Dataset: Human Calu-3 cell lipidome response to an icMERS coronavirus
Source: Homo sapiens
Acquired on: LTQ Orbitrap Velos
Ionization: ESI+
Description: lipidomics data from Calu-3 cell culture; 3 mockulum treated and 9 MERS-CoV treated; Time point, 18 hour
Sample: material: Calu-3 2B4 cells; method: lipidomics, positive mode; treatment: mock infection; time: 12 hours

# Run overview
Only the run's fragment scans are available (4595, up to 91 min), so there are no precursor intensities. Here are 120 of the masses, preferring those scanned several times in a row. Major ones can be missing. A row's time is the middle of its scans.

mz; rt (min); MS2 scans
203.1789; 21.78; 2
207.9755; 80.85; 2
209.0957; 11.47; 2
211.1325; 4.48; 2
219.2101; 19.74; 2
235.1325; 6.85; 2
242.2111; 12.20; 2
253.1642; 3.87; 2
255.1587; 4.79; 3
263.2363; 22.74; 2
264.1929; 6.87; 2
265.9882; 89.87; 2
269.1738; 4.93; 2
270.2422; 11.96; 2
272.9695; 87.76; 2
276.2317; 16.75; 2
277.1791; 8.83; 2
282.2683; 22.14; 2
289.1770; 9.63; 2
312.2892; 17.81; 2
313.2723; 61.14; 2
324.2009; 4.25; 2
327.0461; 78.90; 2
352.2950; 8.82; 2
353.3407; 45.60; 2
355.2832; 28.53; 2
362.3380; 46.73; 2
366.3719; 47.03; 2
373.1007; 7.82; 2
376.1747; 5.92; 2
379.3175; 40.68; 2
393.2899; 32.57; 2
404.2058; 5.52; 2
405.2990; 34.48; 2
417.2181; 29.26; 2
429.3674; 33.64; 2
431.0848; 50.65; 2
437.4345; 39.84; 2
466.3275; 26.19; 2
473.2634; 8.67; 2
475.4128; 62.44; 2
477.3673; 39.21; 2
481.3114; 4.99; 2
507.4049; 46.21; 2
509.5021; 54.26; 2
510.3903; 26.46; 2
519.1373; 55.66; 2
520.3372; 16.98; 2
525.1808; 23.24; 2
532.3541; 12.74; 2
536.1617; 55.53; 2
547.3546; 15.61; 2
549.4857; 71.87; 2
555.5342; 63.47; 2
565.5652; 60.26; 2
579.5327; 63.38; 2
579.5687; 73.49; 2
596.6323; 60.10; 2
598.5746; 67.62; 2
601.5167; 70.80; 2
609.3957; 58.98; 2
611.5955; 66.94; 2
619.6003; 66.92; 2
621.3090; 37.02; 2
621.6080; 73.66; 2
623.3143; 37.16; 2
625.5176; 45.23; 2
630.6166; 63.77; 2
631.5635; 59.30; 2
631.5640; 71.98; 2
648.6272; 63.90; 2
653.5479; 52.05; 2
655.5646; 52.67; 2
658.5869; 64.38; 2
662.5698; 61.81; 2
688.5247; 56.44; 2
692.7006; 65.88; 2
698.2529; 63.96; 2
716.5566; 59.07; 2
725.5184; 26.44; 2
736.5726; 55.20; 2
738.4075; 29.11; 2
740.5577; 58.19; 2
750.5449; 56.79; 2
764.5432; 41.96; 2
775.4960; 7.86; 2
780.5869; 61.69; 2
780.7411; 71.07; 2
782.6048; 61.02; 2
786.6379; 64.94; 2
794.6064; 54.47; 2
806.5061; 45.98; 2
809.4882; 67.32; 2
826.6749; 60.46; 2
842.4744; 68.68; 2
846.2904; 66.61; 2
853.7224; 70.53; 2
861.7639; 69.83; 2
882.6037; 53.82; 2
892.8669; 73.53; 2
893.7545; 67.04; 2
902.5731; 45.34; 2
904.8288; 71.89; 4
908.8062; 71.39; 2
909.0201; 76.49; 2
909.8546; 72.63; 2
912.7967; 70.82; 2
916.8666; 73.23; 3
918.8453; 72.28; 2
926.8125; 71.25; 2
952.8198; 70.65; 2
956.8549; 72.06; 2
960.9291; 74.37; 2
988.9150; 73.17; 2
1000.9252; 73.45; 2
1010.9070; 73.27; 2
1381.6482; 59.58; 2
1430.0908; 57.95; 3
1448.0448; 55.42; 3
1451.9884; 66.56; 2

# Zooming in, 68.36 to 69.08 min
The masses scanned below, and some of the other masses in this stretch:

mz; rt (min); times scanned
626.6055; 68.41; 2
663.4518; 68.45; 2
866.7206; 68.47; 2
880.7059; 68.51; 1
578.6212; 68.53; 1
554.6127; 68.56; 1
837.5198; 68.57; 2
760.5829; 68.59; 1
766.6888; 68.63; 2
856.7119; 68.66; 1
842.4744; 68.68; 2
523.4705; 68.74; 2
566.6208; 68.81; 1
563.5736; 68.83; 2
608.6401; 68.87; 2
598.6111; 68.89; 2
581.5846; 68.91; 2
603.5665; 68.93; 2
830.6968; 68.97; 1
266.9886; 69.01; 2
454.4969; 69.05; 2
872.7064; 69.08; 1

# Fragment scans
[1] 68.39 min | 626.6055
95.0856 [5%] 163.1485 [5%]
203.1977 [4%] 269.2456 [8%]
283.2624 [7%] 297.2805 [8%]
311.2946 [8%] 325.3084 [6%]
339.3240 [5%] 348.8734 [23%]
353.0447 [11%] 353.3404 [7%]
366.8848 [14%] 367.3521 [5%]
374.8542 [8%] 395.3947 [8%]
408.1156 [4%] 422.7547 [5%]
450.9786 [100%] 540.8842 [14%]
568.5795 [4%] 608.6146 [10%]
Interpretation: Composition C39H80NO4+; not identified further. This scan alone may not settle the call.

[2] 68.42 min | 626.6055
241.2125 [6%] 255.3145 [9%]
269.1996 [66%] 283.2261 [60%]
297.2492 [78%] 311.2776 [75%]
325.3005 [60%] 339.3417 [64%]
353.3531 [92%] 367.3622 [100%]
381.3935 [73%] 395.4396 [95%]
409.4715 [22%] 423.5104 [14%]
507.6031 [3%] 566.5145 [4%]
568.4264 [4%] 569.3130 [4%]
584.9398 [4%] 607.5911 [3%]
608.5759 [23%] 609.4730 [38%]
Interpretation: Ion formula probably C39H80NO4+. This scan alone may not settle the call.

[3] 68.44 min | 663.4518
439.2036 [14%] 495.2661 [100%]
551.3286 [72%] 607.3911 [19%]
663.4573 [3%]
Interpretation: [M+H]+ of C42H63O4P; probably Tris(2,4-di-tert-butylphenyl)phosphate, CC(C)(C)c1ccc(OP(=O)(Oc2ccc(C(C)(C)C)cc2C(C)(C)C)Oc2ccc(C(C)(C)C)cc2C(C)(C)C)c(C(C)(C)C)c1 or a near isomer. Estimated probability 0.75. Class: Organic phosphoric acids and derivatives.
Fragment ions: 663.4573 = C42H64O4P+ precursor; 607.3911 = C38H56O4P+ (C4H8 lost); 551.3286 = C34H48O4P+; 495.2661 = C30H40O4P+; 439.2036 = C26H32O4P+
Chance of each structure for C42H63O4P [M+H]+: Tris(2,4-di-tert-butylphenyl)phosphate, CC(C)(C)c1ccc(OP(=O)(Oc2ccc(C(C)(C)C)cc2C(C)(C)C)Oc2ccc(C(C)(C)C)cc2C(C)(C)C)c(C(C)(C)C)c1 0.40; tris(3,5-ditert-butylphenyl) phosphate, CC(C)(C)c1cc(OP(=O)(Oc2cc(C(C)(C)C)cc(C(C)(C)C)c2)Oc2cc(C(C)(C)C)cc(C(C)(C)C)c2)cc(C(C)(C)C)c1 0.04; something else 0.56

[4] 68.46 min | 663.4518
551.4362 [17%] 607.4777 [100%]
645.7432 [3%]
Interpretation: Composition C42H64O4P+; not identified further. This scan alone may not settle the call.

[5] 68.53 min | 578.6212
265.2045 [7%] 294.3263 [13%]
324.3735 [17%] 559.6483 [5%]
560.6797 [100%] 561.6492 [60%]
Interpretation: Likely inorganic or metal-containing ion. Estimated probability 0.80.

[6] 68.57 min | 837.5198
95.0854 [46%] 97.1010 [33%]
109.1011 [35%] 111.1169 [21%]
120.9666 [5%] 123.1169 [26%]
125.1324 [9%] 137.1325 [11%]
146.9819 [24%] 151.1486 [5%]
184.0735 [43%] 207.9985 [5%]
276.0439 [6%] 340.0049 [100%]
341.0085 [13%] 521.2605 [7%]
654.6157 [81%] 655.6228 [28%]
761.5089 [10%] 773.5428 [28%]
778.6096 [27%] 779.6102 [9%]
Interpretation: Fragments with one fitting formula: 137.1325 C10H17+, 125.1324 C9H17+, 123.1169 C9H15+, 111.1169 C8H15+, 109.1011 C8H13+, 97.1010 C7H13+, 95.0854 C7H11+.

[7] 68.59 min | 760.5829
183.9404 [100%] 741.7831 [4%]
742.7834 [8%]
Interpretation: Composition C42H83NO8P+; not identified further. Estimated probability 0.96. Class: Glycerophospholipids.

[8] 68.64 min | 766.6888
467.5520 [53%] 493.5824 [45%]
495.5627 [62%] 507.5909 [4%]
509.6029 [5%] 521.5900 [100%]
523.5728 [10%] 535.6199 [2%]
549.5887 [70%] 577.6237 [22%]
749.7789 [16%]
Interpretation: Composition C47H92NO6+; not identified further. This scan alone may not settle the call.

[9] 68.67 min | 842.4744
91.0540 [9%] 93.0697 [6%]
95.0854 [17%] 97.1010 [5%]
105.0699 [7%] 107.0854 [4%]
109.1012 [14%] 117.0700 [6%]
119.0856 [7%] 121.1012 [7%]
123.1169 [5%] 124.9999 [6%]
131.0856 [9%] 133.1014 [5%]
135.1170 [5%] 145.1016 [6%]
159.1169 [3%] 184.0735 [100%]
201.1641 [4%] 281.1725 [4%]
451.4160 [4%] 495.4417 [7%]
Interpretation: Fragments with one fitting formula: 145.1016 C11H13+, 135.1170 C10H15+, 133.1014 C10H13+, 131.0856 C10H11+, 121.1012 C9H13+, 119.0856 C9H11+, 117.0700 C9H9+, 109.1012 C8H13+, 105.0699 C8H9+, 97.1010 C7H13+, 95.0854 C7H11+, 93.0697 C7H9+, 91.0540 C7H7+.

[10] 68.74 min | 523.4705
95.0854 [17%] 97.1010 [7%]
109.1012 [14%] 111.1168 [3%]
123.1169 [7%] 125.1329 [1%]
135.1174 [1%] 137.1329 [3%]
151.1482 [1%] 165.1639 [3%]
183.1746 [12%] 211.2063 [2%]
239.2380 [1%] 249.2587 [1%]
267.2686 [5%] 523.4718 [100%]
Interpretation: Ion formula probably C33H63O4+.
Fragment ions: 523.4718 = C33H63O4+ precursor; 267.2686 = C18H35O+; 249.2587 = C18H33+; 239.2380 = C16H31O+; 211.2063 = C14H27O+; 183.1746 = C12H23O+; 165.1639 = C12H21+; 151.1482 = C11H19+; 137.1329 = C10H17+; 125.1329 = C9H17+; 123.1169 = C9H15+; 111.1168 = C8H15+; 109.1012 = C8H13+; 97.1010 = C7H13+; 95.0854 = C7H11+

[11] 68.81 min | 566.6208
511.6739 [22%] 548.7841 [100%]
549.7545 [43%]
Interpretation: Composition C38H80NO+; not identified further. This scan alone may not settle the call.

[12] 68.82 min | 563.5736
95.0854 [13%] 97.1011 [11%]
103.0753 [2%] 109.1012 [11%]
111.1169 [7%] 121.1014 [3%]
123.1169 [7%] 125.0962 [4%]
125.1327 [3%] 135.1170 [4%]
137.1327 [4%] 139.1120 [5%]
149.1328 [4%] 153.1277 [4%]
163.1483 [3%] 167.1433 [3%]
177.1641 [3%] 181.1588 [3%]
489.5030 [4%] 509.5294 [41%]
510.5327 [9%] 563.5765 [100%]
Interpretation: Ion formula probably C38H75O2+. This scan alone may not settle the call. Estimated probability 0.78.
Fragment ions: 563.5765 = C38H75O2+ precursor; 509.5294 = C34H69O2+ (C4H6 lost); 489.5030 = C34H65O+ (C4H10O lost); 181.1588 = C12H21O+; 177.1641 = C13H21+; 167.1433 = C11H19O+; 163.1483 = C12H19+; 153.1277 = C10H17O+; 149.1328 = C11H17+; 139.1120 = C9H15O+; 137.1327 = C10H17+; 135.1170 = C10H15+; 125.1327 = C9H17+; 125.0962 = C8H13O+; 123.1169 = C9H15+; 121.1014 = C9H13+; 111.1169 = C8H15+; 109.1012 = C8H13+; 103.0753 = C5H11O2+; 97.1011 = C7H13+; 95.0854 = C7H11+

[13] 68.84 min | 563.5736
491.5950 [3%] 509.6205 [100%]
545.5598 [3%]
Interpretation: Likely inorganic or metal-containing ion. This scan alone may not settle the call. Estimated probability 0.78.

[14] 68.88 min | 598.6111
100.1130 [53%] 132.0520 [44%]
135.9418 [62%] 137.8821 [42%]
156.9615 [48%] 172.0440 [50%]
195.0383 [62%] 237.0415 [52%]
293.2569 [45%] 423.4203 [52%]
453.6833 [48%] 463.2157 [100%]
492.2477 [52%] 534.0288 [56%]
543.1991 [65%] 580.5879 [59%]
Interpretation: Ion formula probably C38H80NO3+. This scan alone may not settle the call.

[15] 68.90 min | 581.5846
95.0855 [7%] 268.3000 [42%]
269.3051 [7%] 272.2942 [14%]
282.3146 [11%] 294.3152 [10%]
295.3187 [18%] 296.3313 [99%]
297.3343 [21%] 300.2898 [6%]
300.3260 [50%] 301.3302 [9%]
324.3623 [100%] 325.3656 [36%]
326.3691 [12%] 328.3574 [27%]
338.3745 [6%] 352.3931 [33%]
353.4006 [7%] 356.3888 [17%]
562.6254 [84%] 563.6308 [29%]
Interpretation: Ion formula probably C38H77O3+. Another ion of the same compound would help confirm this.

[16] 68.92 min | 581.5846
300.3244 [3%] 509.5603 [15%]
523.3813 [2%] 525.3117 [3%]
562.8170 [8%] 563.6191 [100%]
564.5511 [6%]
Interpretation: Likely inorganic or metal-containing ion. Estimated probability 0.65.

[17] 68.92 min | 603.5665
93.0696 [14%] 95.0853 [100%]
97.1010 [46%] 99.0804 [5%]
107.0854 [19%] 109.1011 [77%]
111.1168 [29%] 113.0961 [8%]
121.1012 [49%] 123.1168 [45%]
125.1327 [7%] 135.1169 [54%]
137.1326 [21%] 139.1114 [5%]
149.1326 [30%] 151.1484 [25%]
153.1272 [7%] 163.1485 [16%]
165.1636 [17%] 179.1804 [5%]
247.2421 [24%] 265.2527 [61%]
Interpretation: Ion formula probably C38H76NaO3+. Another ion of the same compound would help confirm this. Estimated probability 0.67.
Fragment ions: 265.2527 = C18H33O+; 247.2421 = C18H31+; 179.1804 = C13H23+; 165.1636 = C12H21+; 163.1485 = C12H19+; 153.1272 = C10H17O+; 151.1484 = C11H19+; 149.1326 = C11H17+; 139.1114 = C9H15O+; 137.1326 = C10H17+; 135.1169 = C10H15+; 125.1327 = C9H17+; 123.1168 = C9H15+; 121.1012 = C9H13+; 113.0961 = C7H13O+; 111.1168 = C8H15+; 109.1011 = C8H13+; 107.0854 = C8H11+; 99.0804 = C6H11O+; 97.1010 = C7H13+; 95.0853 = C7H11+; 93.0696 = C7H9+

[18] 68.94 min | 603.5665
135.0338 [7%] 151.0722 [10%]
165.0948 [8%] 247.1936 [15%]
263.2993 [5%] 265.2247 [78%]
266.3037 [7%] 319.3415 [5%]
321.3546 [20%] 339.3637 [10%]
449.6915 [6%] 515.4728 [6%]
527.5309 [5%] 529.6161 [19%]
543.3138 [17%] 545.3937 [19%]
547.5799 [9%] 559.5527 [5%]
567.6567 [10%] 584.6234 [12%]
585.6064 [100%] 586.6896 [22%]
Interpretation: Ion formula probably C38H76NaO3+. Another ion of the same compound would help confirm this.

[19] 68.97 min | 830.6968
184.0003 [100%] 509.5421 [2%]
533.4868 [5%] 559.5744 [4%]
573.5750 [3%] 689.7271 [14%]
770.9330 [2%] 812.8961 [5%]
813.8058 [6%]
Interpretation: Ion formula probably C48H97NO7P+. This scan alone may not settle the call. Estimated probability 0.72.
Fragment ions: 184.0003 = C3H7NO6P+

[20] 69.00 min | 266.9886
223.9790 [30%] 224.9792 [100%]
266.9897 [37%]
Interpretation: Likely inorganic or metal-containing ion. Estimated probability 0.80.

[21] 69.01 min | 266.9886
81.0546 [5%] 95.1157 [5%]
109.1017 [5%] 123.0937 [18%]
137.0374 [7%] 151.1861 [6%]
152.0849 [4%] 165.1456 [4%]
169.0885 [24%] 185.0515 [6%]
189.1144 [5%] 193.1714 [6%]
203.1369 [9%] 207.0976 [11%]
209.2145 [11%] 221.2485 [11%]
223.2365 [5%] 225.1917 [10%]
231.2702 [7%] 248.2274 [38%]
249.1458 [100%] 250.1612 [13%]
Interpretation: Likely inorganic or metal-containing ion. This scan alone may not settle the call. Estimated probability 0.78.

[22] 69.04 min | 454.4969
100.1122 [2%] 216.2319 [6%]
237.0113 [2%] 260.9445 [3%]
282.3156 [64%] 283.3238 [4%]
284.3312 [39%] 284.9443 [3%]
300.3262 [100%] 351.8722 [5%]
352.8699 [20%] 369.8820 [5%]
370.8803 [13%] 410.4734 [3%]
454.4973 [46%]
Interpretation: Ion C30H64NO+, likely [M]+ of C30H64NO; structure open. Estimated probability 0.76.
Fragment ions: 454.4973 = C30H64NO+ precursor; 300.3262 = C19H42NO+; 284.3312 = C19H42N+; 282.3156 = C19H40N+; 216.2319 = C13H30NO+

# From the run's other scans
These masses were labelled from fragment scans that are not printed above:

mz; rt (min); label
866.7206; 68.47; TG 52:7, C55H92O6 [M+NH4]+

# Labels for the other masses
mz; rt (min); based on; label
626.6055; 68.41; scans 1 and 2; probably C39H80NO4+
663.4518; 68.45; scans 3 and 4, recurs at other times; likely Tris(2,4-di-tert-butylphenyl)phosphate or an isomer, C42H63O4P [M+H]+, usually a lab contaminant (perhaps background, or a peak's tail)
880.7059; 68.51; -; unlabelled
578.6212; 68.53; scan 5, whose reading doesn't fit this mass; unlabelled
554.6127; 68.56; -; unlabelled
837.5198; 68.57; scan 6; unlabelled
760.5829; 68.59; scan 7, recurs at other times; C42H83NO8P+ (perhaps background, or a peak's tail)
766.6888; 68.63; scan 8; probably C47H92NO6+
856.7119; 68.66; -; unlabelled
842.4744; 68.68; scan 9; unlabelled
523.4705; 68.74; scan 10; tentatively C33H63O4+
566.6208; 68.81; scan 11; probably C38H80NO+
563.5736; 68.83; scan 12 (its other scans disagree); tentatively C38H75O2+
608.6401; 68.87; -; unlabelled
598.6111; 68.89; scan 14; tentatively C38H80NO3+
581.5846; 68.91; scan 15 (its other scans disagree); tentatively C38H77O3+
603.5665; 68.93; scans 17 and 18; tentatively C38H76NaO3+
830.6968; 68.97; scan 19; tentatively C48H97NO7P+
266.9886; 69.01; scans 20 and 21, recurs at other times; probably an inorganic or metal-containing ion (perhaps background, or a peak's tail)
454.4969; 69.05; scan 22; probably C30H64NO [M]+
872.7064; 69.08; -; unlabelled